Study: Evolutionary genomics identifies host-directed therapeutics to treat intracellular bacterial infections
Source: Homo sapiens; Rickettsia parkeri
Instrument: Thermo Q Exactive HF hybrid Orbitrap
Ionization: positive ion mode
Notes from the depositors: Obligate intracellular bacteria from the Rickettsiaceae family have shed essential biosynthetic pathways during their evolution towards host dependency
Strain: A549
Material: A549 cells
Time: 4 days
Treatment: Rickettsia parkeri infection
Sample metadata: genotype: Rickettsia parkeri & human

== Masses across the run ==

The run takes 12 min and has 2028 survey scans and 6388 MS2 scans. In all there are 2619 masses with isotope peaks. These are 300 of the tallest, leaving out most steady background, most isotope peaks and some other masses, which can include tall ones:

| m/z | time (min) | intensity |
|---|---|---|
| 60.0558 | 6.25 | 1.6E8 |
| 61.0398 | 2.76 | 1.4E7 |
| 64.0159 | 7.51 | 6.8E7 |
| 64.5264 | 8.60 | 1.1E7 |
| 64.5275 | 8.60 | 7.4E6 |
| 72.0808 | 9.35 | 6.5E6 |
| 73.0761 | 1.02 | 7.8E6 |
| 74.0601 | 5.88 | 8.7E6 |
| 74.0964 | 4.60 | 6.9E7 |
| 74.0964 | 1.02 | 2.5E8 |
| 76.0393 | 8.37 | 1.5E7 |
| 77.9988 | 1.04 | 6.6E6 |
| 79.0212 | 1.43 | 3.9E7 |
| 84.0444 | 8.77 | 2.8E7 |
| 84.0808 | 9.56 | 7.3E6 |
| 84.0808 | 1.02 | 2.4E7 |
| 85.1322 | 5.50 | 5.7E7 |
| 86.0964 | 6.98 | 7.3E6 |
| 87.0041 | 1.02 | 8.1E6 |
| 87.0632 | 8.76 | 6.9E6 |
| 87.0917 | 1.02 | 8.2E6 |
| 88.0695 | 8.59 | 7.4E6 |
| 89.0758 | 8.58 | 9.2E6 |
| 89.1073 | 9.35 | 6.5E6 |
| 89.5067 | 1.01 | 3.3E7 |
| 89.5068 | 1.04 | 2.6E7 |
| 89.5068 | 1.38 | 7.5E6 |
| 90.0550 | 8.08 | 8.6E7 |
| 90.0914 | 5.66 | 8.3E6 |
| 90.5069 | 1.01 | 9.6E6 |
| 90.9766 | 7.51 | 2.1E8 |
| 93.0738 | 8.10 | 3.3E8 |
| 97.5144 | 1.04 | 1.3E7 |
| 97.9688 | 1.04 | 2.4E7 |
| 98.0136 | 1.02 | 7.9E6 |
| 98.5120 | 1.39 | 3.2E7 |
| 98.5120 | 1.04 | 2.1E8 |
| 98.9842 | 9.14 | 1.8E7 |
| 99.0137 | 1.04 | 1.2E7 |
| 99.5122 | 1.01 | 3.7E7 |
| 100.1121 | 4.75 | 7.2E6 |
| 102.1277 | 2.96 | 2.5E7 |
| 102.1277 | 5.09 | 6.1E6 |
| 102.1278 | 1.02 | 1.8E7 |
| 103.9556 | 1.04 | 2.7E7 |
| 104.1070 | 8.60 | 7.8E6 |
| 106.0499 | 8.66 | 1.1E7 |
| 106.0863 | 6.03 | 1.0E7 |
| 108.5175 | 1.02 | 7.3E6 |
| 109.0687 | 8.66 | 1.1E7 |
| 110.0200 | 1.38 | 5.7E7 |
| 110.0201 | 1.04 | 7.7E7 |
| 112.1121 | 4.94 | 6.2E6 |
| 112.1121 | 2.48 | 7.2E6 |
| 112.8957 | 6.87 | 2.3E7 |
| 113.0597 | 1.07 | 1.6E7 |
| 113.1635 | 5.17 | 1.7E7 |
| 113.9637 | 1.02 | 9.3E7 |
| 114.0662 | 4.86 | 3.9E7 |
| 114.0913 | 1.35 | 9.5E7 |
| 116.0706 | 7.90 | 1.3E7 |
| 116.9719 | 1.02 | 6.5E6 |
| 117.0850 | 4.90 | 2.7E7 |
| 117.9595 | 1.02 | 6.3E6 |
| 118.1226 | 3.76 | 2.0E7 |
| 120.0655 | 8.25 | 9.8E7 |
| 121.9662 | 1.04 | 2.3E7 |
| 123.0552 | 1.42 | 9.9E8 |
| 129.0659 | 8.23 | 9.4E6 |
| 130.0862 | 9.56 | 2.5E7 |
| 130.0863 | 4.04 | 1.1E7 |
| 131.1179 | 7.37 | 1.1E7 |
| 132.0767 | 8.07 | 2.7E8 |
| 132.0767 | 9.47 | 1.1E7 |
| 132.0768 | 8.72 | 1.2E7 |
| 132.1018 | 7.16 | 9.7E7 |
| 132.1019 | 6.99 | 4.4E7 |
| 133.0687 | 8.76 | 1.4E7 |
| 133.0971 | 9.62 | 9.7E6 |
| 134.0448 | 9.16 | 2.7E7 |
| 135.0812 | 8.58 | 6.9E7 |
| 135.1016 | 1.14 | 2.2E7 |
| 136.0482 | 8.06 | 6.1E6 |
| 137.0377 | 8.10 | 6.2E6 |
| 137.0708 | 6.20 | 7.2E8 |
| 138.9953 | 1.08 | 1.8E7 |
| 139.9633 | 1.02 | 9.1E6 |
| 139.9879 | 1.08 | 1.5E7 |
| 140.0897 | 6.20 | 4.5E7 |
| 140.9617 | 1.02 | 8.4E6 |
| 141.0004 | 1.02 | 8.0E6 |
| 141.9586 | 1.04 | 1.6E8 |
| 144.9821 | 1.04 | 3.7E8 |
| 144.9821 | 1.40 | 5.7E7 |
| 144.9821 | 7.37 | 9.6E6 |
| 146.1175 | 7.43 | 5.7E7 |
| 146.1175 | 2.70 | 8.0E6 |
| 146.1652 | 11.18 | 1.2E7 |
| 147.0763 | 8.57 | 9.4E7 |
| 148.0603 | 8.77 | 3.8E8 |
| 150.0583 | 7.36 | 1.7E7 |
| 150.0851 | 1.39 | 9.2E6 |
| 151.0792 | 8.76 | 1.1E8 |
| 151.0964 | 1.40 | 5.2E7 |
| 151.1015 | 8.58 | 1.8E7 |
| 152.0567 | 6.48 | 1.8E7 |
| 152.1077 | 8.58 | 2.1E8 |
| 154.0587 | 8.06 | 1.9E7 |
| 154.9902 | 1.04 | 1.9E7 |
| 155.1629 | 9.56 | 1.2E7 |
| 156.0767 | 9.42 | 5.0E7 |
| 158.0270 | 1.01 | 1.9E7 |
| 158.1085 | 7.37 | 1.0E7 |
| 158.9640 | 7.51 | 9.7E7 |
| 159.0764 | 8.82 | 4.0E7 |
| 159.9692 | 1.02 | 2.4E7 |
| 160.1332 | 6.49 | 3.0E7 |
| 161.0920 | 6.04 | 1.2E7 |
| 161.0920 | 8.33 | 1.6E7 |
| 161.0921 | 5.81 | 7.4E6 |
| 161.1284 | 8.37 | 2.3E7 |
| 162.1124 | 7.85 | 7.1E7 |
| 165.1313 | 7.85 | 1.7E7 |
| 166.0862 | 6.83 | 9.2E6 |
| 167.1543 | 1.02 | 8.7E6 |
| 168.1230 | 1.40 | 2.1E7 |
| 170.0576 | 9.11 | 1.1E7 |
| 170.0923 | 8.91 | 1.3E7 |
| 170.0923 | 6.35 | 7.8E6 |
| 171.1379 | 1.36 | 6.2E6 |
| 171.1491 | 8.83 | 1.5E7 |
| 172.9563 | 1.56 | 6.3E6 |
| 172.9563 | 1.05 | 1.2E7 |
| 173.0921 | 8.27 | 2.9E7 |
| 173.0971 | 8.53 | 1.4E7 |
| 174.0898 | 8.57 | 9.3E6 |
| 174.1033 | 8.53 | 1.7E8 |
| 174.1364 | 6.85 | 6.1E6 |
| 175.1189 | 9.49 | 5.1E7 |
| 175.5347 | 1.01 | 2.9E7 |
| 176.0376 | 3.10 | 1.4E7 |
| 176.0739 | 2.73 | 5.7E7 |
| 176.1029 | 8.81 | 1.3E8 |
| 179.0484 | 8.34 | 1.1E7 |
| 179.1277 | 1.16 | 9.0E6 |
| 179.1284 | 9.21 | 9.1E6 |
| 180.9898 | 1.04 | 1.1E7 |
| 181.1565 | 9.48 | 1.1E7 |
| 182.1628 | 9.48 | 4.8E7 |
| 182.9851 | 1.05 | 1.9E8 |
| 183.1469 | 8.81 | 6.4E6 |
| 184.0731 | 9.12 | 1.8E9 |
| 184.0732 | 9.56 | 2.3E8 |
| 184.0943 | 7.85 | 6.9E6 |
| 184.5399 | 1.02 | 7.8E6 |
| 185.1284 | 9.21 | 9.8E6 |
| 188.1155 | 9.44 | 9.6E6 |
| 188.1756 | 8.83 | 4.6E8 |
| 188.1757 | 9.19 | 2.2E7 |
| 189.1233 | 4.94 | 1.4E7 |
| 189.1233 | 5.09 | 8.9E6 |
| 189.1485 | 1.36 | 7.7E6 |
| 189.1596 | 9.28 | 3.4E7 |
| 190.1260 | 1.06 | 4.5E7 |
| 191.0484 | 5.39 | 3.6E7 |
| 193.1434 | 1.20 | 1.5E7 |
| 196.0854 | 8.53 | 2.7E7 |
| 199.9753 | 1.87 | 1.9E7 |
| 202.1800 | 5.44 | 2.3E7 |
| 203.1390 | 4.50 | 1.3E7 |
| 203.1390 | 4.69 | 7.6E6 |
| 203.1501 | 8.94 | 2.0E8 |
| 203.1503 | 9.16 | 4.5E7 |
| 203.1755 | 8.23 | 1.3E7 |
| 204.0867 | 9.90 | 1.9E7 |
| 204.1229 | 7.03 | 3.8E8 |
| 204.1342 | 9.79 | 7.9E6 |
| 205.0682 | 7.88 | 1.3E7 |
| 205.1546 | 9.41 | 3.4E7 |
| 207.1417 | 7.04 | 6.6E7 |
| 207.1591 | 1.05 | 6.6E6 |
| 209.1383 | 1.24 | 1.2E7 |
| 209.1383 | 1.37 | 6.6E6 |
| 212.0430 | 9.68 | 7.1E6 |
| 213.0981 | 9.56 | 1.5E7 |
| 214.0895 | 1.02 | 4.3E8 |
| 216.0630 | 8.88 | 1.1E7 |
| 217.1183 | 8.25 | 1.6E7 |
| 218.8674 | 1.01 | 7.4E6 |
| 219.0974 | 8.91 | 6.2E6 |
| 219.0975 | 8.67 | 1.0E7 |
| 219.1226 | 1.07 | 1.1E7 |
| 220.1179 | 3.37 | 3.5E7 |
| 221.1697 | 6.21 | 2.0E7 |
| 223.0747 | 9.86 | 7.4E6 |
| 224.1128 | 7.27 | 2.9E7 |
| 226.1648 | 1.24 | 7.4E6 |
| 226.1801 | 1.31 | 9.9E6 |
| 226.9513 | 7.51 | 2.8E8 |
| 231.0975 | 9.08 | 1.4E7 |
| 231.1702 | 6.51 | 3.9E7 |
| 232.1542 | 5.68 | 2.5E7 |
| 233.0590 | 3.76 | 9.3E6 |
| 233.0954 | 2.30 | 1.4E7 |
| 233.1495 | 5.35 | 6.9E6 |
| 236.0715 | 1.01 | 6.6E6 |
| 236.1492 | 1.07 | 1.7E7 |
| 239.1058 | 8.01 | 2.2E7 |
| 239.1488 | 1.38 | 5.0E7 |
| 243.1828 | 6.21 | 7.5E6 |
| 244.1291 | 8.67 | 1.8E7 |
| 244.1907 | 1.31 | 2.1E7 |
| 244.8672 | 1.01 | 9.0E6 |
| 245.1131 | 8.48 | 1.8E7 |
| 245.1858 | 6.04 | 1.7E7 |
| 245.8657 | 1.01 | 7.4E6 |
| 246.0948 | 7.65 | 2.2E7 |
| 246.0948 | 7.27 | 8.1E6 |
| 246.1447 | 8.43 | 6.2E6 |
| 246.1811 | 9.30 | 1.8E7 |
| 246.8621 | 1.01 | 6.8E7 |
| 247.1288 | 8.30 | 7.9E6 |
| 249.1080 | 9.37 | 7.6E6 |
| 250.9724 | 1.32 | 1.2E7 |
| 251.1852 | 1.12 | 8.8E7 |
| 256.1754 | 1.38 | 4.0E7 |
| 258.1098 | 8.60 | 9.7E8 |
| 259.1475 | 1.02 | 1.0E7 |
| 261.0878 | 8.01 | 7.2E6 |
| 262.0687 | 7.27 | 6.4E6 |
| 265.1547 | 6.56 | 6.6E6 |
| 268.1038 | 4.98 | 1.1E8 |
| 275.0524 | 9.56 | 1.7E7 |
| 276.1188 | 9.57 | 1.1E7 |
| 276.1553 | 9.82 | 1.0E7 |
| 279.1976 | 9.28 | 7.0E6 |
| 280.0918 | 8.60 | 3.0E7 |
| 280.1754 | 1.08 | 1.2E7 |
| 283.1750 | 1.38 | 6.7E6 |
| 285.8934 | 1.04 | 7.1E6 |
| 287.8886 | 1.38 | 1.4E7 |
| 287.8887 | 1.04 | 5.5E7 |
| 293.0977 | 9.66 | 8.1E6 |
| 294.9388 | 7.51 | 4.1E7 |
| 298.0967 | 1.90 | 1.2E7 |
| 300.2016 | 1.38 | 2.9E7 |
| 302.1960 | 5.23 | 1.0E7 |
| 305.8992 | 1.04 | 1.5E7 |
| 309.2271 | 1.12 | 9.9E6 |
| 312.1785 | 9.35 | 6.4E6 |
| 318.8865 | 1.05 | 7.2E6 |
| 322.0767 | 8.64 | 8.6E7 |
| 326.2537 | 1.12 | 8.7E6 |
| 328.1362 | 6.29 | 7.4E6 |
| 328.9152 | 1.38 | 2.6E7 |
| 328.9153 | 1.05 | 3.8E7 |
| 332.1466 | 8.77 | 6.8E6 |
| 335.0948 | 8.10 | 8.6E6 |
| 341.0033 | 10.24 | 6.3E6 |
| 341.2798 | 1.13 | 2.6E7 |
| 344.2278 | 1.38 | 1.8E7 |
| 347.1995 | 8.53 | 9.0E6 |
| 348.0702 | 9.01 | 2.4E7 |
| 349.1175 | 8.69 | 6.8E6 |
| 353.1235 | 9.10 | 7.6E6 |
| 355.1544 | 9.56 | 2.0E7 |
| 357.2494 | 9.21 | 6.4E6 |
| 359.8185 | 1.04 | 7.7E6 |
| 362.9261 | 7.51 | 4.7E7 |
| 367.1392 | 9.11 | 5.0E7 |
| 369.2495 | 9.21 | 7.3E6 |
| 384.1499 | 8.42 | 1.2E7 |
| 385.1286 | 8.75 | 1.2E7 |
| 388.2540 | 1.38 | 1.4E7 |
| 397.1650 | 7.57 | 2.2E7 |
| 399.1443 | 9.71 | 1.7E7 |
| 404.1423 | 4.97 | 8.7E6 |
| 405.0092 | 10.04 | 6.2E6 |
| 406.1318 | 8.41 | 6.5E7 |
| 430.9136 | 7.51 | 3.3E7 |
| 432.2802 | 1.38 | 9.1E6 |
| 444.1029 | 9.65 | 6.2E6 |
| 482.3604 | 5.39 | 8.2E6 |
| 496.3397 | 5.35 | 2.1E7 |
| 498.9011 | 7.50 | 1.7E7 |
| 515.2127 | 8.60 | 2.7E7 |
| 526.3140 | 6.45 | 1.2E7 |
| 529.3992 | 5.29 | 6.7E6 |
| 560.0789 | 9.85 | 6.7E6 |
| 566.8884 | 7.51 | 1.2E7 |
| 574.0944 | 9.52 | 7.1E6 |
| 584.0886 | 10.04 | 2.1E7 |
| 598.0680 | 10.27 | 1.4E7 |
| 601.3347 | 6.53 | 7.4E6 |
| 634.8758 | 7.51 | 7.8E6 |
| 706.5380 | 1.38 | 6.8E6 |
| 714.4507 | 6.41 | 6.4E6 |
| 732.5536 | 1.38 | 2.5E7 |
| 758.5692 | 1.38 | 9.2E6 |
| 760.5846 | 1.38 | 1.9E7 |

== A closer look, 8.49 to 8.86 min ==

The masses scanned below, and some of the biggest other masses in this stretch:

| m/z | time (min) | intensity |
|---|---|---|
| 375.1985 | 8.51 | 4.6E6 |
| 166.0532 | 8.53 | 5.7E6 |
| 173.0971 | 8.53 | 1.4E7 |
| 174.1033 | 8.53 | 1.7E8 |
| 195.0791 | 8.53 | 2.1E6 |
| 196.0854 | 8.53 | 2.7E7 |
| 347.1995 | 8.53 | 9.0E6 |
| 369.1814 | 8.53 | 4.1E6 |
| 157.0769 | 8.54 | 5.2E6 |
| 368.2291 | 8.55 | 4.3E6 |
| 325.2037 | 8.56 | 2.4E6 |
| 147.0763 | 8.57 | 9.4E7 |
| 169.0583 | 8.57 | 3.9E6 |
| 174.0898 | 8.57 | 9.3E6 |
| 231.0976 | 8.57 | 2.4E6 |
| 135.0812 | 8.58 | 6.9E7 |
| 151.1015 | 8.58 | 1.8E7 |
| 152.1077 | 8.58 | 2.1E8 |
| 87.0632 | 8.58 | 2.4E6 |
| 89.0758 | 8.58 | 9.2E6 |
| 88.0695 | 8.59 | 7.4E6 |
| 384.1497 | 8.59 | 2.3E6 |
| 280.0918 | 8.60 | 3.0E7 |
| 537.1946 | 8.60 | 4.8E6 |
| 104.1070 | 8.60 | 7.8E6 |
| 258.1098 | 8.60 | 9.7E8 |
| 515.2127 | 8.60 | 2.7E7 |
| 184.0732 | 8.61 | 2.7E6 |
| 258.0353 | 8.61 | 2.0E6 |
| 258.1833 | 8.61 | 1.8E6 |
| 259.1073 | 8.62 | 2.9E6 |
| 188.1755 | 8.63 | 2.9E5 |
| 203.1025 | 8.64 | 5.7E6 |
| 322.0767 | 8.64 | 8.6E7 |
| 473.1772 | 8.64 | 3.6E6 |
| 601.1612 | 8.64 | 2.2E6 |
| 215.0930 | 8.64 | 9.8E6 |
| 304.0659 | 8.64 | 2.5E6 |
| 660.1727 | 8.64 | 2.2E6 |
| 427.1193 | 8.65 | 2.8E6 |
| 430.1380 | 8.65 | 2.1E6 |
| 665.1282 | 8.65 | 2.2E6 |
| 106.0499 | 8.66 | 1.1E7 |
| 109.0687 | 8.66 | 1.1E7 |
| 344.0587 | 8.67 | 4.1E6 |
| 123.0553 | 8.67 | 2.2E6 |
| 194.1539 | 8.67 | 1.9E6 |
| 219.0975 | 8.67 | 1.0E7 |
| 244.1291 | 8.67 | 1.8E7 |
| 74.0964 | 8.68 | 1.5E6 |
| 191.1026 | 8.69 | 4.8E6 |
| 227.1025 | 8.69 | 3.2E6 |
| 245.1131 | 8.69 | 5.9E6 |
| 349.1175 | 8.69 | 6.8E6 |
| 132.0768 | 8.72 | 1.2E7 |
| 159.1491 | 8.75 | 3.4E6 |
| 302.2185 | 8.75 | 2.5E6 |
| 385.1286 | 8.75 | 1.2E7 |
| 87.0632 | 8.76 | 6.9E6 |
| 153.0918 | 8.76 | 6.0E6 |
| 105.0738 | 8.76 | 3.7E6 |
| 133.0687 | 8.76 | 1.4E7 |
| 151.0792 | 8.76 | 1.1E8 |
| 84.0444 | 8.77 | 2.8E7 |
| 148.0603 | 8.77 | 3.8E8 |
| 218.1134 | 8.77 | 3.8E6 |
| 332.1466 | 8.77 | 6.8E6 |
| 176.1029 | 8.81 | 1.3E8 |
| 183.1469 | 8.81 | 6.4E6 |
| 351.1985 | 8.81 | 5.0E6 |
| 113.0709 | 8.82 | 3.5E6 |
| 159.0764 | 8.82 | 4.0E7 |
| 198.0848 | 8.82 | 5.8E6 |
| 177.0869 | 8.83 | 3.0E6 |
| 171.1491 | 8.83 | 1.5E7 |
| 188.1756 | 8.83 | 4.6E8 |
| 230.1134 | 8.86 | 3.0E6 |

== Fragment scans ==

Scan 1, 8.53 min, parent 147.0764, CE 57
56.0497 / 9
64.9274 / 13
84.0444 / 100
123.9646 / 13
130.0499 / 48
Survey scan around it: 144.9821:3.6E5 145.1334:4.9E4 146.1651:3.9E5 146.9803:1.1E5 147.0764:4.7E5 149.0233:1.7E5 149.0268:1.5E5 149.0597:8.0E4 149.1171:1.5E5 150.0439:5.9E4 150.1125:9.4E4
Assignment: The ion is C5H11N2O3+. (p = 1.00).
Peaks: m/z 56.0497 C3H6N+ loss of C2H5NO3; m/z 84.0444 C4H6NO+ loss of CH5NO2; m/z 130.0499 C5H8NO3+ loss of NH3

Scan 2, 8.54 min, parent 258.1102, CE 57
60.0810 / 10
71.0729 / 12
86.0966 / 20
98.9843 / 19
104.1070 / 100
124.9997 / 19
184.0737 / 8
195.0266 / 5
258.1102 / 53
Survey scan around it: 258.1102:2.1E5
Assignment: [M+H]+, C8H20NO6P, C[N+](C)(C)CCOP(=O)([O-])OCC(O)CO, Glycero-3-phosphocholine [level 2].
Peaks: m/z 60.0810 C3H10N+; m/z 86.0966 C5H12N+; m/z 98.9843 H4O4P+; m/z 104.1070 C5H14NO+; m/z 124.9997 C2H6O4P+; m/z 184.0737 C5H15NO4P+ loss of C3H6O2; m/z 258.1102 C8H21NO6P+ precursor

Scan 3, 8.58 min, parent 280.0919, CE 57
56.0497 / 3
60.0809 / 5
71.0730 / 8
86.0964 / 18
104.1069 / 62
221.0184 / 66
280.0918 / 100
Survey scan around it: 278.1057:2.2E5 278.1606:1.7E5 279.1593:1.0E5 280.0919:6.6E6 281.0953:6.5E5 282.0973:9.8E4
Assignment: Elutes with scan 2, and together they fit one molecule, C8H20NO6P, as [M+H]+ there and [M+Na]+ here. Neutral formula C8H20NO6P ([M+Na]+); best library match Glycero-3-phosphocholine, SMILES C[N+](C)(C)CCOP(=O)([O-])OCC(O)CO.
Peaks: m/z 60.0809 C3H10N+ protonated trimethylamine; m/z 86.0964 C5H12N+; m/z 104.1069 C5H14NO+ choline; m/z 221.0184 C5H11NaO6P+ loss of C3H9N; m/z 280.0918 C8H20NNaO6P+ precursor

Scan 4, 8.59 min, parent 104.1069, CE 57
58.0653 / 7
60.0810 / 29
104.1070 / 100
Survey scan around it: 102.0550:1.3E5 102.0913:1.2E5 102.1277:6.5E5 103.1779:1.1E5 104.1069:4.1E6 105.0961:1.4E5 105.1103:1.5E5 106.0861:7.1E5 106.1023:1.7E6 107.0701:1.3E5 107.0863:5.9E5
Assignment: Comes out with scan 2, whose fragments include this mass, so it may be a piece formed before the scan. From this scan alone: The ion is C5H14NO+. Possibly formed in the source. (p = 1.00).
Peaks: m/z 58.0653 C3H8N+ loss of C2H6O; m/z 60.0810 C3H10N+ loss of C2H4O; m/z 104.1070 C5H14NO+ precursor

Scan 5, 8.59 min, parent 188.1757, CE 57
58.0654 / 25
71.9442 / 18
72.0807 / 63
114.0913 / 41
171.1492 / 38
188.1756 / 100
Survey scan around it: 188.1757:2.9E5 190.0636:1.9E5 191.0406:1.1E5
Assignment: C9H22N3O+; most likely C9H21N3O as [M+H]+. No structure assigned. (p = 0.98).
Peaks: m/z 58.0654 C3H8N+; m/z 72.0807 C4H10N+; m/z 114.0913 C6H12NO+ loss of C3H10N2; m/z 171.1492 C9H19N2O+ loss of NH3; m/z 188.1756 C9H22N3O+ precursor

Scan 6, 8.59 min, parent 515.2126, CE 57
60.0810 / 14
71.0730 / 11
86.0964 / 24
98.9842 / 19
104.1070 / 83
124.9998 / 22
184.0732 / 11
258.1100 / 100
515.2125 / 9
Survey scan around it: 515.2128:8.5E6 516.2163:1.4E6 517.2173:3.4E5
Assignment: Elutes with scan 2, and together they fit one molecule, C8H20NO6P, as [M+H]+ there and [2M+H]+ here. That would make the ion C16H41N2O12P2+.
Peaks: m/z 60.0810 C3H10N+; m/z 86.0964 C5H12N+; m/z 98.9842 H4O4P+; m/z 104.1070 C5H14NO+; m/z 124.9998 C2H6O4P+; m/z 184.0732 C5H15NO4P+; m/z 258.1100 C8H21NO6P+; m/z 515.2125 C16H41N2O12P2+ precursor

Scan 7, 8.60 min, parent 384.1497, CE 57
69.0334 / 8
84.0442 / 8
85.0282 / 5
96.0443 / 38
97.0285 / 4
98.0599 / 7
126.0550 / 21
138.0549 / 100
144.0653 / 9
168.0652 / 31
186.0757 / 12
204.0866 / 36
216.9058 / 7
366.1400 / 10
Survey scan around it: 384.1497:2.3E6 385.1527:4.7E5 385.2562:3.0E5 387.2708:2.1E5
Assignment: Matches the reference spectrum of Gal.beta.1-4GlcNAc. Formula C14H25NO11, ion [M+H]+, structure CC(=O)NC1C(O)OC(CO)C(OC2OC(CO)C(O)C(O)C2O)C1O. Isomers are not excluded.
Peaks: m/z 69.0334 C4H5O+; m/z 84.0442 C4H6NO+; m/z 85.0282 C4H5O2+; m/z 96.0443 C5H6NO+; m/z 97.0285 C5H5O2+; m/z 98.0599 C5H8NO+; m/z 126.0550 C6H8NO2+; m/z 138.0549 C7H8NO2+; m/z 144.0653 C6H10NO3+; m/z 168.0652 C8H10NO3+; m/z 186.0757 C8H12NO4+; m/z 204.0866 C8H14NO5+; m/z 366.1400 C14H24NO10+ loss of H2O

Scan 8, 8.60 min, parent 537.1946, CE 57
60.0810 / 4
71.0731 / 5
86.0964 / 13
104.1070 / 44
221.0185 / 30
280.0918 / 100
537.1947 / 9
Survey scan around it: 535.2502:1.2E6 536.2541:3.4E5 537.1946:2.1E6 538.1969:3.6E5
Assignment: Appears at about the same time as scan 2, and the two masses fit one molecule, C8H20NO6P, as [M+H]+ there and [2M+Na]+ here. That would make the ion C16H40N2NaO12P2+.
Peaks: m/z 60.0810 C3H10N+; m/z 86.0964 C5H12N+; m/z 104.1070 C5H14NO+; m/z 280.0918 C8H20NNaO6P+; m/z 537.1947 C16H40N2NaO12P2+ precursor

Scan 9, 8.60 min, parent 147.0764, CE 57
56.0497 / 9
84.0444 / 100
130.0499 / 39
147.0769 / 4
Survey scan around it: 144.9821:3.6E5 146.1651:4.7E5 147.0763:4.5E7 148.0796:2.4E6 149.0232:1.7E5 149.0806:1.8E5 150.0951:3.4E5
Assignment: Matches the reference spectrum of Glutamine. Formula C5H10N2O3, ion [M+H]+, structure N=C(O)CCC(N)C(=O)O.
Peaks: m/z 56.0497 C3H6N+ loss of C2H5NO3; m/z 84.0444 C4H6NO+ loss of CH5NO2; m/z 130.0499 C5H8NO3+ loss of NH3; m/z 147.0769 C5H11N2O3+ precursor

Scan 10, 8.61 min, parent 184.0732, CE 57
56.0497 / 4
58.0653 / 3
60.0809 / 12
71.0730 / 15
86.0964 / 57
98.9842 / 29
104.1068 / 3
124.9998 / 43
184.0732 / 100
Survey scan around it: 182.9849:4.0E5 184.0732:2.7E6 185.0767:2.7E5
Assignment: The ion is C5H15NO4P+. (p = 1.00).
Peaks: m/z 56.0497 C3H6N+; m/z 58.0653 C3H8N+; m/z 60.0809 C3H10N+; m/z 86.0964 C5H12N+ loss of H3PO4; m/z 98.9842 H4O4P+ loss of C5H11N; m/z 104.1068 C5H14NO+ loss of HPO3; m/z 124.9998 C2H6O4P+ loss of C3H9N; m/z 184.0732 C5H15NO4P+ precursor

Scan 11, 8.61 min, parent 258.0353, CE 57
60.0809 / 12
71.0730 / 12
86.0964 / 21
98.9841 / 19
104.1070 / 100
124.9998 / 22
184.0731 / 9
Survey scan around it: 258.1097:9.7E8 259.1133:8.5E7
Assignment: Unassigned.

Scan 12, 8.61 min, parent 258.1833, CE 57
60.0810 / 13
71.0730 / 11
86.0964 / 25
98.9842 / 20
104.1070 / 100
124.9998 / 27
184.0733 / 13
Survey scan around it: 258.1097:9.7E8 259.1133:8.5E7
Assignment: Low-mass fragments fit 104.1070 C5H14NO+, 86.0964 C5H12N+, 60.0810 C3H10N+. The spectrum may be mixed.

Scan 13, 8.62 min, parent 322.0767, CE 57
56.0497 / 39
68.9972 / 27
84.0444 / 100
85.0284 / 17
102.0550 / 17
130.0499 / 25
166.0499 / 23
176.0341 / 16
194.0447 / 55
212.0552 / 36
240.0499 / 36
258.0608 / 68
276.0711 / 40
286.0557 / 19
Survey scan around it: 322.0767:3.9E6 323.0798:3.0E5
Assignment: The ion is C11H16NO10+. (p = 1.00).
Peaks: m/z 56.0497 C3H6N+; m/z 68.9972 C3HO2+; m/z 84.0444 C4H6NO+; m/z 85.0284 C4H5O2+; m/z 102.0550 C4H8NO2+; m/z 130.0499 C5H8NO3+; m/z 166.0499 C8H8NO3+; m/z 176.0341 C9H6NO3+; m/z 194.0447 C9H8NO4+; m/z 212.0552 C9H10NO5+; m/z 240.0499 C10H10NO6+; m/z 258.0608 C10H12NO7+ loss of CH2O2 + H2O; m/z 276.0711 C10H14NO8+ loss of CH2O2; m/z 286.0557 C11H12NO8+ loss of 2 H2O

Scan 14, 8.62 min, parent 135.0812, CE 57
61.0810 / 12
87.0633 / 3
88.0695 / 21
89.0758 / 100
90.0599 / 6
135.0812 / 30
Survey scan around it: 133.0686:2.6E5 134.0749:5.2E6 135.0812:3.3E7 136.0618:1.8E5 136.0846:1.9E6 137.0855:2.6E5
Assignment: Neutral losses: CH2O2 to 89.0758, C2H2O3 to 61.0810.

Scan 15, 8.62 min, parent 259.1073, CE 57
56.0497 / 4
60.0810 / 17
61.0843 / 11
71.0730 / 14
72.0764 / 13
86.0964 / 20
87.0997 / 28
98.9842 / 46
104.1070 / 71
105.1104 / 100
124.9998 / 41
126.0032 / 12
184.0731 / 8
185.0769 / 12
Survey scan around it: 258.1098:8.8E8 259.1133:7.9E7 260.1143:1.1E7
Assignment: Low-mass fragments fit 104.1070 C5H14NO+, 86.0964 C5H12N+, 60.0810 C3H10N+. The spectrum may be mixed.

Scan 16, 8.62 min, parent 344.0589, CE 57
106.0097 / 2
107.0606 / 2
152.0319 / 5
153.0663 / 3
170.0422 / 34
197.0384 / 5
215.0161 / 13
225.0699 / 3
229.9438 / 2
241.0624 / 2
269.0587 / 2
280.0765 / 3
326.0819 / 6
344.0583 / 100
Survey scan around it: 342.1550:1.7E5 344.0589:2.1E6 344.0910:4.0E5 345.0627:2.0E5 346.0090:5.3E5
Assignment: C11H15NNaO10+; most likely C11H15NO10 as [M+Na]+. No structure assigned. (p = 0.98).
Peaks: m/z 152.0319 C5H7NNaO3+; m/z 170.0422 C5H9NNaO4+; m/z 215.0161 C6H8NaO7+; m/z 344.0583 C11H15NNaO10+ precursor
Candidates for C11H15NO10 [M+Na]+, with the chance of each: 0.16 O=C(O)CCC(NC(=O)CC(O)(CC(=O)O)C(=O)O)C(=O)O; 0.10 O=C(O)CCC(NC(=O)C(O)(CC(=O)O)CC(=O)O)C(=O)O; 0.09 NC(CCC(=O)OC(CC(=O)O)(CC(=O)O)C(=O)O)C(=O)O; 0.08 NC(CCC(=O)O)C(=O)OC(CC(=O)O)(CC(=O)O)C(=O)O; 0.05 NC(CCC(=O)O)C(=O)OC(=O)CC(O)(CC(=O)O)C(=O)O; 0.52 none of these

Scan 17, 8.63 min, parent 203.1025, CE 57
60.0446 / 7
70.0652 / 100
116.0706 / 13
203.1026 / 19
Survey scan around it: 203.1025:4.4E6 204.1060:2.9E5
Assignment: C8H15N2O4+; most likely C8H14N2O4 as [M+H]+. No structure assigned. (p = 1.00).
Peaks: m/z 60.0446 C2H6NO+; m/z 70.0652 C4H8N+; m/z 116.0706 C5H10NO2+ loss of C3H5NO2; m/z 203.1026 C8H15N2O4+ precursor

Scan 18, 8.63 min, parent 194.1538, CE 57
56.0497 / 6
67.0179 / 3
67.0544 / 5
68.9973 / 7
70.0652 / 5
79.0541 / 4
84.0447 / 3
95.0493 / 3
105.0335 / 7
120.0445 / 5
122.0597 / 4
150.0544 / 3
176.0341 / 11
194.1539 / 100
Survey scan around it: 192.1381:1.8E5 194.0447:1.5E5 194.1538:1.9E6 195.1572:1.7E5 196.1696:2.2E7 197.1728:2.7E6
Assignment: Ion formula probably C12H20NO+. (p = 0.54).
Peaks: m/z 56.0497 C3H6N+; m/z 67.0179 C4H3O+; m/z 67.0544 C5H7+; m/z 70.0652 C4H8N+; m/z 79.0541 C6H7+; m/z 84.0447 C4H6NO+; m/z 95.0493 C6H7O+ loss of C6H13N; m/z 105.0335 C7H5O+; m/z 122.0597 C7H8NO+ loss of C5H12; m/z 194.1539 C12H20NO+ precursor

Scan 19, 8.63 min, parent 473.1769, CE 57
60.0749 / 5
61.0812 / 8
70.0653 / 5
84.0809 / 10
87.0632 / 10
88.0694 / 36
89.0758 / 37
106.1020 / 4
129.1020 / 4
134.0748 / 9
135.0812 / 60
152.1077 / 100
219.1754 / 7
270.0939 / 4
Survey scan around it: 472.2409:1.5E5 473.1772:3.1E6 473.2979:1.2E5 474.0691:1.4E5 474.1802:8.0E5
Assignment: Low-mass fragments fit 84.0809 C5H10N+, 70.0653 C4H8N+.

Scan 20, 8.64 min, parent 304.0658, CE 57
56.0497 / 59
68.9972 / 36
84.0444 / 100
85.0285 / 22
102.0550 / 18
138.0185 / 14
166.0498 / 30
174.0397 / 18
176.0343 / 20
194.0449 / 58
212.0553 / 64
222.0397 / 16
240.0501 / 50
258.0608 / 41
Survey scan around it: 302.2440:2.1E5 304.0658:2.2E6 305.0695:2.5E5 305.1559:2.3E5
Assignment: Appears at about the same time as scan 13, and the two masses fit one molecule, C11H15NO10, as [M+H]+ there and [M+H-H2O]+ here. The ion is then C11H14NO9+.
Peaks: m/z 56.0497 C3H6N+; m/z 68.9972 C3HO2+; m/z 84.0444 C4H6NO+; m/z 85.0285 C4H5O2+; m/z 102.0550 C4H8NO2+; m/z 138.0185 C6H4NO3+; m/z 166.0498 C8H8NO3+; m/z 174.0397 C6H8NO5+; m/z 176.0343 C9H6NO3+; m/z 194.0449 C9H8NO4+; m/z 212.0553 C9H10NO5+ loss of C2H4O4; m/z 222.0397 C10H8NO5+; m/z 240.0501 C10H10NO6+ loss of CH2O2 + H2O; m/z 258.0608 C10H12NO7+ loss of CH2O2

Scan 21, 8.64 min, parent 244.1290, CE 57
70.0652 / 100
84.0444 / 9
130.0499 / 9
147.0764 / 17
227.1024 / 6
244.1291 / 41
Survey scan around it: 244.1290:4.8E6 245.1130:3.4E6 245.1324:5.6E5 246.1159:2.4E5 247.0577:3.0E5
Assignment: Likely Pro-Gln, NC(=O)CCC(NC(=O)C1CCCN1)C(=O)O or a close isomer (C10H17N3O4, [M+H]+). (p = 0.83).
Peaks: m/z 70.0652 C4H8N+; m/z 84.0444 C4H6NO+; m/z 130.0499 C5H8NO3+; m/z 147.0764 C5H11N2O3+ loss of C5H7NO; m/z 227.1024 C10H15N2O4+ loss of NH3; m/z 244.1291 C10H18N3O4+ precursor

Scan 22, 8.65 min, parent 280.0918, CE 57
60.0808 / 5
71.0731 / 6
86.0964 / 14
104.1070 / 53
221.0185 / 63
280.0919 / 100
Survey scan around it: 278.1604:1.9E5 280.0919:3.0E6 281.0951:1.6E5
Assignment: Comes out with scan 2, and the two masses fit one molecule, C8H20NO6P, as [M+H]+ there and [M+Na]+ here. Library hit: Glycero-3-phosphocholine; C8H20NO6P; [M+Na]+; C[N+](C)(C)CCOP(=O)([O-])OCC(O)CO.
Peaks: m/z 60.0808 C3H10N+ protonated trimethylamine; m/z 86.0964 C5H12N+; m/z 104.1070 C5H14NO+ choline; m/z 221.0185 C5H11NaO6P+ loss of C3H9N; m/z 280.0919 C8H20NNaO6P+ precursor

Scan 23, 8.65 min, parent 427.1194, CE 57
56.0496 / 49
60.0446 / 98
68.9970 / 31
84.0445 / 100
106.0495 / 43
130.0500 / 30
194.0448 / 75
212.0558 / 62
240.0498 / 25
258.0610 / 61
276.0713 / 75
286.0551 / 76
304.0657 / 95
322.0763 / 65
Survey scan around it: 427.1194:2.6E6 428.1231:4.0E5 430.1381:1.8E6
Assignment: Best formula C14H22N2O13 as [M+H]+; not identified further.
Peaks: m/z 56.0496 C3H6N+; m/z 60.0446 C2H6NO+; m/z 68.9970 C3HO2+; m/z 84.0445 C4H6NO+; m/z 106.0495 C3H8NO3+; m/z 130.0500 C5H8NO3+; m/z 194.0448 C9H8NO4+; m/z 212.0558 C9H10NO5+; m/z 258.0610 C10H12NO7+; m/z 276.0713 C10H14NO8+; m/z 286.0551 C11H12NO8+; m/z 304.0657 C11H14NO9+; m/z 322.0763 C11H16NO10+

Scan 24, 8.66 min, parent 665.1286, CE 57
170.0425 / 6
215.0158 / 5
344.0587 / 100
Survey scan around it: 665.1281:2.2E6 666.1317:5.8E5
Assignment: Comes out with scan 16, and together they fit one molecule, C11H15NO10, as [M+Na]+ there and [2M+Na]+ here. That would make the ion C22H30N2NaO20+.
Peaks: m/z 170.0425 C5H9NNaO4+; m/z 215.0158 C6H8NaO7+; m/z 344.0587 C11H15NNaO10+

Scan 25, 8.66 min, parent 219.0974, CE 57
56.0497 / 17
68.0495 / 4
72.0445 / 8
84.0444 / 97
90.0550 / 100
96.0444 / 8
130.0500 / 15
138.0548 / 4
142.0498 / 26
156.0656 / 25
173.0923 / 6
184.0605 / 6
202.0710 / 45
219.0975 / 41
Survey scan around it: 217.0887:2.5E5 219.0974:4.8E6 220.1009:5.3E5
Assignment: [M+H]+ of C8H14N2O5, probably gamma-glutamyl-beta-alanine, NC(CCC(=O)NCCC(=O)O)C(=O)O. (p = 0.77).
Peaks: m/z 56.0497 C3H6N+; m/z 68.0495 C4H6N+; m/z 72.0445 C3H6NO+; m/z 84.0444 C4H6NO+; m/z 90.0550 C3H8NO2+; m/z 96.0444 C5H6NO+; m/z 130.0500 C5H8NO3+ loss of C3H7NO2; m/z 138.0548 C7H8NO2+; m/z 142.0498 C6H8NO3+ loss of C2H7NO2; m/z 156.0656 C7H10NO3+ loss of CH5NO2; m/z 173.0923 C7H13N2O3+ loss of CH2O2; m/z 184.0605 C8H10NO4+ loss of H2O + NH3; m/z 202.0710 C8H12NO5+ loss of NH3; m/z 219.0975 C8H15N2O5+ precursor
Candidates for C8H14N2O5 [M+H]+, with the chance of each: 0.77 gamma-glutamyl-beta-alanine, NC(CCC(=O)NCCC(=O)O)C(=O)O; 0.04 CC(NC(=O)CCC(N)C(=O)O)C(=O)O; 0.19 none of these

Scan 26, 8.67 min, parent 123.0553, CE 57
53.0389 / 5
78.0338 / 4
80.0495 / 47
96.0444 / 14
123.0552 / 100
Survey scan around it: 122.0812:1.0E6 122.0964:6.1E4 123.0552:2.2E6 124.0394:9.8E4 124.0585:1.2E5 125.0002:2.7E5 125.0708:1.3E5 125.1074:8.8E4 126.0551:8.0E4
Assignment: [M+H]+ of Nicotinamide (C6H6N2O); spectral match. NC(=O)c1cccnc1.
Peaks: m/z 53.0389 C4H5+ loss of C2H2N2O; m/z 78.0338 C5H4N+ loss of CH3NO; m/z 80.0495 C5H6N+ loss of HNCO; m/z 96.0444 C5H6NO+ loss of HCN; m/z 123.0552 C6H7N2O+ precursor

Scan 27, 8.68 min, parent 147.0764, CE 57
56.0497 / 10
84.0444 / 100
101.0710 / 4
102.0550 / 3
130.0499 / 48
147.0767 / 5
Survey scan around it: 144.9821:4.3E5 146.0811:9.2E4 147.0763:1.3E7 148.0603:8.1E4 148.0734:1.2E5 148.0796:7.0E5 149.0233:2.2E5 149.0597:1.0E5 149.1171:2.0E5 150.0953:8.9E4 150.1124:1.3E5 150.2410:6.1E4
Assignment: Neutral formula C5H10N2O3 ([M+H]+); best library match Glutamine, SMILES N=C(O)CCC(N)C(=O)O.
Peaks: m/z 56.0497 C3H6N+ loss of C2H5NO3; m/z 84.0444 C4H6NO+ loss of CH5NO2; m/z 101.0710 C4H9N2O+ loss of CH2O2; m/z 102.0550 C4H8NO2+ loss of CH3NO; m/z 130.0499 C5H8NO3+ loss of NH3; m/z 147.0767 C5H11N2O3+ precursor

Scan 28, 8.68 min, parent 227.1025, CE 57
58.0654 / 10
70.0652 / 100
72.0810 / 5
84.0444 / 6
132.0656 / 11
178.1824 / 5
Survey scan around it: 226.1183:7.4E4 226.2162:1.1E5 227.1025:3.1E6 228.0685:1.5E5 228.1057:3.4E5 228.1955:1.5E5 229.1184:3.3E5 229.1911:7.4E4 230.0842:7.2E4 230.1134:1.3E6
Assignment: Comes out with scan 21, and together they fit one molecule, C10H17N3O4, as [M+H]+ there and [M+H-NH3]+ here. So this ion is probably C10H15N2O4+.
Peaks: m/z 58.0654 C3H8N+; m/z 70.0652 C4H8N+; m/z 72.0810 C4H10N+; m/z 84.0444 C4H6NO+; m/z 132.0656 C5H10NO3+ loss of C5H5NO

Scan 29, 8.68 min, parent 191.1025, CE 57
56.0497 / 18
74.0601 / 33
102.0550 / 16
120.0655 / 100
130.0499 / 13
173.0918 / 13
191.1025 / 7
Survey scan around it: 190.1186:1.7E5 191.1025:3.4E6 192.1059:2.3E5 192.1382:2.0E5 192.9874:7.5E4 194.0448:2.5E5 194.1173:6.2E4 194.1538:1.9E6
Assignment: Tentatively alanyl-threonine, CC(N)C(=O)NC(C(=O)O)C(C)O or a related isomer (C7H14N2O4, [M+H]+). (p = 0.53).
Peaks: m/z 56.0497 C3H6N+; m/z 74.0601 C3H8NO+; m/z 102.0550 C4H8NO2+ loss of C3H7NO2; m/z 120.0655 C4H10NO3+ loss of C3H5NO; m/z 130.0499 C5H8NO3+ loss of C2H7NO; m/z 173.0918 C7H13N2O3+ loss of H2O; m/z 191.1025 C7H15N2O4+ precursor

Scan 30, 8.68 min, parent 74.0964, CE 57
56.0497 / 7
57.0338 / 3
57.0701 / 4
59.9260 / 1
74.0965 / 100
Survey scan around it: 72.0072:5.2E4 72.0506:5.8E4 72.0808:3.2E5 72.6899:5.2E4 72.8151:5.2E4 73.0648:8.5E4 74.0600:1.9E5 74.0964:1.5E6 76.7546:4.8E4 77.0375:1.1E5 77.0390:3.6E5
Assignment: Ion formula probably C4H12N+.

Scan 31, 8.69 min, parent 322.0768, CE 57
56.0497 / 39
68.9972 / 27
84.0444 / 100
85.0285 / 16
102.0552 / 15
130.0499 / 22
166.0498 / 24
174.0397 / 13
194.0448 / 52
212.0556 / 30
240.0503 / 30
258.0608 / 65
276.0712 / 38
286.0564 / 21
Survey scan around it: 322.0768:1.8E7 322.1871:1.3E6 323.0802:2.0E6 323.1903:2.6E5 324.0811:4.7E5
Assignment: Comes out with scan 16, and together they fit one molecule, C11H15NO10, as [M+Na]+ there and [M+H]+ here. That would make the ion C11H16NO10+.
Peaks: m/z 56.0497 C3H6N+; m/z 68.9972 C3HO2+; m/z 84.0444 C4H6NO+; m/z 85.0285 C4H5O2+; m/z 102.0552 C4H8NO2+; m/z 130.0499 C5H8NO3+; m/z 166.0498 C8H8NO3+; m/z 174.0397 C6H8NO5+; m/z 194.0448 C9H8NO4+; m/z 212.0556 C9H10NO5+; m/z 240.0503 C10H10NO6+; m/z 258.0608 C10H12NO7+ loss of CH2O2 + H2O; m/z 276.0712 C10H14NO8+ loss of CH2O2; m/z 286.0564 C11H12NO8+ loss of 2 H2O

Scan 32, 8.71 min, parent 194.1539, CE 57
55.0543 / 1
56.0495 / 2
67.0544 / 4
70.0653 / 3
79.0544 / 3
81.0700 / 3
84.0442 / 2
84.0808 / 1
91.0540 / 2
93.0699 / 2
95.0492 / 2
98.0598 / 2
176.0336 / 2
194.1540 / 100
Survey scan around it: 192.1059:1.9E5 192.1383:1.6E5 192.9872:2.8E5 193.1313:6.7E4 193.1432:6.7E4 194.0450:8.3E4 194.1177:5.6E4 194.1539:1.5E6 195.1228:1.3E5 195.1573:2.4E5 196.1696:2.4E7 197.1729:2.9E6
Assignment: C12H20NO+; most likely C12H19NO as [M+H]+. No structure assigned. (p = 0.84).
Peaks: m/z 55.0543 C4H7+; m/z 56.0495 C3H6N+; m/z 67.0544 C5H7+; m/z 70.0653 C4H8N+; m/z 79.0544 C6H7+; m/z 81.0700 C6H9+; m/z 84.0442 C4H6NO+; m/z 84.0808 C5H10N+; m/z 91.0540 C7H7+; m/z 93.0699 C7H9+; m/z 95.0492 C6H7O+ loss of C6H13N; m/z 98.0598 C5H8NO+ loss of C7H12; m/z 194.1540 C12H20NO+ precursor
Candidates for C12H19NO [M+H]+, with the chance of each: 0.15 1-azatricyclo[7.3.1.05,13]tridecan-2-one, O=C1CCC2CCCC3CCCN1C32; 0.06 4-methyl-9-azatricyclo[7.3.0.03,5]dodecan-8-one, CC1C2CCC(=O)N3CCCC3CC12; 0.05 C=CCC1CCCC(=O)N2CCCC12; 0.74 none of these

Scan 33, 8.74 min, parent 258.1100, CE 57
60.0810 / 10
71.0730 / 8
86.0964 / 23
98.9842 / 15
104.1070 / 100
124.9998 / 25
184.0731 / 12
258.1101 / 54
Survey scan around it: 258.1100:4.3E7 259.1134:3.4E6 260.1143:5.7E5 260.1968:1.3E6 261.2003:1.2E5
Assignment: C8H20NO6P, seen as [M+H]+. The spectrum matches Glycero-3-phosphocholine, C(OP(=O)([O-])OCC[N+](C)(C)C)C(O)CO (MSI level 2).
Peaks: m/z 60.0810 C3H10N+; m/z 86.0964 C5H12N+; m/z 98.9842 H4O4P+; m/z 104.1070 C5H14NO+; m/z 124.9998 C2H6O4P+; m/z 184.0731 C5H15NO4P+ loss of C3H6O2; m/z 258.1101 C8H21NO6P+ precursor

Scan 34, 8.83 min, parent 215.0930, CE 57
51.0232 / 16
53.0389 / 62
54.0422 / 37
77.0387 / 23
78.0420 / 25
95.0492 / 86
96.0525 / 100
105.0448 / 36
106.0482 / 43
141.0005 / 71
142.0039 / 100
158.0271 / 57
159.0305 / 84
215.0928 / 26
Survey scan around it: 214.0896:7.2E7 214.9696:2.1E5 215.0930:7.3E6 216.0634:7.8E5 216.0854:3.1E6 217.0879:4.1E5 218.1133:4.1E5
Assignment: Neutral losses: C4H8 to 159.0305. Low-mass fragments fit 105.0448 C6H5N2+, 95.0492 C6H7O+, 77.0387 C6H5+, 53.0389 C4H5+, 51.0232 C4H3+.

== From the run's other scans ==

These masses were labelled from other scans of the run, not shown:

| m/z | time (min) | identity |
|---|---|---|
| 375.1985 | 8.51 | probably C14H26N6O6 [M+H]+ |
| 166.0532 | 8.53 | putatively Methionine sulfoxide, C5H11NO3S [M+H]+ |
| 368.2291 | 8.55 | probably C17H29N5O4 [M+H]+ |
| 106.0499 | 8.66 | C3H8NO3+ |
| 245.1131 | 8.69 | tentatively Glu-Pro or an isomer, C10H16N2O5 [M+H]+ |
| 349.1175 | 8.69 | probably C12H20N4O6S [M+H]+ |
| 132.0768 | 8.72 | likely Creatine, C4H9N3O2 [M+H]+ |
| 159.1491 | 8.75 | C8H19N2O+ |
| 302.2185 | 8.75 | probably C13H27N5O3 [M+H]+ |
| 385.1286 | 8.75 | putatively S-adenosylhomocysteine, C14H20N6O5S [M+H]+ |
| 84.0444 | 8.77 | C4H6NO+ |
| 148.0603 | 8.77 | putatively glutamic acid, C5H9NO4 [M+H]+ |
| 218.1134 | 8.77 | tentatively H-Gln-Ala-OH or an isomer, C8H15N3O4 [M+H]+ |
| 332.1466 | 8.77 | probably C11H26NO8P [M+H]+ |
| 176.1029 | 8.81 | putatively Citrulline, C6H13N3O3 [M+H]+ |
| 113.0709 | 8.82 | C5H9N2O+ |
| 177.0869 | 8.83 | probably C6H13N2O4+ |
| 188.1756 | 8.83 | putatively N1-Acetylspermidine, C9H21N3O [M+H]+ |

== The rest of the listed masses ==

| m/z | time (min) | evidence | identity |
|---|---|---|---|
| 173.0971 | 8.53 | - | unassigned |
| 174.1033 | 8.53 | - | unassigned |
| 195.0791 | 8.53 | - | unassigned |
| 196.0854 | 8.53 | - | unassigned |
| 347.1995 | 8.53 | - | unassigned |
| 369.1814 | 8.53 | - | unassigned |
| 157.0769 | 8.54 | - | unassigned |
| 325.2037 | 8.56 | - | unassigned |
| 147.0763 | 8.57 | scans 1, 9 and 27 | putatively Glutamine, C5H10N2O3 [M+H]+ |
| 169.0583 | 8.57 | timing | probably [M+Na]+ of the molecule that gives 147.0763 (putatively Glutamine) |
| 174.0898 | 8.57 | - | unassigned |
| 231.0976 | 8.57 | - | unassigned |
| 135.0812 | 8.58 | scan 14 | unassigned |
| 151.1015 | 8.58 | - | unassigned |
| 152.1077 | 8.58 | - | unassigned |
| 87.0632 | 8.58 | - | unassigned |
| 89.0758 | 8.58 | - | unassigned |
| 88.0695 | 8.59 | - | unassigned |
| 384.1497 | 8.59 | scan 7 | putatively Gal.beta.1-4GlcNAc or an isomer, C14H25NO11 [M+H]+ |
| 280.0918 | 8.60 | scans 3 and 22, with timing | probably [M+Na]+ of the molecule that gives 258.1098 (putatively Glycero-3-phosphocholine) |
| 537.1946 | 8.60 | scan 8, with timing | probably [2M+Na]+ of the molecule that gives 258.1098 (putatively Glycero-3-phosphocholine) |
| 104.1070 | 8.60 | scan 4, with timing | C5H14NO+, probably an in-source fragment of the molecule that gives 258.1098 (putatively Glycero-3-phosphocholine) |
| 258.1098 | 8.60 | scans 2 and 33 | putatively Glycero-3-phosphocholine, C8H20NO6P [M+H]+ |
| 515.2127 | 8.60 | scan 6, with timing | probably [2M+H]+ of the molecule that gives 258.1098 (putatively Glycero-3-phosphocholine) |
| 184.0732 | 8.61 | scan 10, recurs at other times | C5H15NO4P+ (perhaps background, or a peak's tail) |
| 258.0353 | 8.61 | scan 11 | unassigned |
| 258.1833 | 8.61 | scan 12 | unassigned |
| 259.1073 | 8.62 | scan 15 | unassigned |
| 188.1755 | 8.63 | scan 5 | probably C9H21N3O [M+H]+ |
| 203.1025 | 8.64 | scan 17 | probably C8H14N2O4 [M+H]+ |
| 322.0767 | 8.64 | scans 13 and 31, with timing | probably [M+H]+ of the molecule that gives 344.0587 (C11H15NO10) |
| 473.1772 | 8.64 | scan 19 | unassigned |
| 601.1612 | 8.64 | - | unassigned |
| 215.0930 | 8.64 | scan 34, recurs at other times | unassigned (perhaps background, or a peak's tail) |
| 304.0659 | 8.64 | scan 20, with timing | C11H14NO9+, probably an in-source fragment of the molecule that gives 427.1193 (C14H22N2O13) |
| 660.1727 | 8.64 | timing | probably [2M+NH4]+ of the molecule that gives 344.0587 (C11H15NO10) |
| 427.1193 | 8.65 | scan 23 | probably C14H22N2O13 [M+H]+ |
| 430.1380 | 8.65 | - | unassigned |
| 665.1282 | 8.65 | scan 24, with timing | probably [2M+Na]+ of the molecule that gives 344.0587 (C11H15NO10) |
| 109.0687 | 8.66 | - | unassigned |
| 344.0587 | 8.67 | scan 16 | probably C11H15NO10 [M+Na]+ |
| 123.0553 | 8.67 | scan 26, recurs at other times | putatively Nicotinamide, C6H6N2O [M+H]+ (perhaps background, or a peak's tail) |
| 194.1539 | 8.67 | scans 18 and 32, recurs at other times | probably C12H19NO [M+H]+ (perhaps background, or a peak's tail) |
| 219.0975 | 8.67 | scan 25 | likely gamma-glutamyl-beta-alanine, C8H14N2O5 [M+H]+ |
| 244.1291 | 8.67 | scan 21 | likely Pro-Gln or an isomer, C10H17N3O4 [M+H]+ |
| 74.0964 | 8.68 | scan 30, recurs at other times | tentatively C4H12N+ (perhaps background, or a peak's tail) |
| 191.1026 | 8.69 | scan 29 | tentatively alanyl-threonine or an isomer, C7H14N2O4 [M+H]+ |
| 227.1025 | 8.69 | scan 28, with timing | probably [M+H-NH3]+ of the molecule that gives 244.1291 (likely Pro-Gln or an isomer) |
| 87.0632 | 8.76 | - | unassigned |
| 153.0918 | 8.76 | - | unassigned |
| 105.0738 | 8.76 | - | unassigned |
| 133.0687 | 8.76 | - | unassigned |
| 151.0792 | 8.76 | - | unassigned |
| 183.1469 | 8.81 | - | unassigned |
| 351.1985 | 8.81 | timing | probably [2M+H]+ of the molecule that gives 176.1029 (putatively Citrulline) |
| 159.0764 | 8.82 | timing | probably [M+H-NH3]+ of the molecule that gives 176.1029 (putatively Citrulline) |
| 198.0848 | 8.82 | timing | probably [M+Na]+ of the molecule that gives 176.1029 (putatively Citrulline) |
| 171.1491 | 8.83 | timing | probably [M+H-NH3]+ of the molecule that gives 188.1756 (putatively N1-Acetylspermidine) |
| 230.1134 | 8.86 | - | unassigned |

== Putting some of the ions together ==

- At 8.57 min, 2 masses probably come from one molecule, putatively Glutamine (C5H10N2O3): 147.0763 [M+H]+ and 169.0583 [M+Na]+.
- At 8.60 min, 5 masses probably come from one molecule, putatively Glycero-3-phosphocholine (C8H20NO6P): 258.1098 [M+H]+, 280.0918 [M+Na]+, 515.2127 [2M+H]+, 537.1946 [2M+Na]+ and 104.1070 fragment.
- At 8.65 min, 2 masses probably come from one molecule, C14H22N2O13: 427.1193 [M+H]+ and 304.0659 fragment.
- At 8.67 min, 4 masses probably come from one molecule, C11H15NO10: 344.0587 [M+Na]+, 322.0767 [M+H]+, 665.1282 [2M+Na]+ and 660.1727 [2M+NH4]+.
- At 8.67 min, 2 masses probably come from one molecule, likely Pro-Gln or an isomer (C10H17N3O4): 244.1291 [M+H]+ and 227.1025 [M+H-NH3]+.
- At 8.81 min, 4 masses probably come from one molecule, putatively Citrulline (C6H13N3O3): 176.1029 [M+H]+, 198.0848 [M+Na]+, 351.1985 [2M+H]+ and 159.0764 [M+H-NH3]+.
- At 8.83 min, 2 masses probably come from one molecule, putatively N1-Acetylspermidine (C9H21N3O): 188.1756 [M+H]+ and 171.1491 [M+H-NH3]+.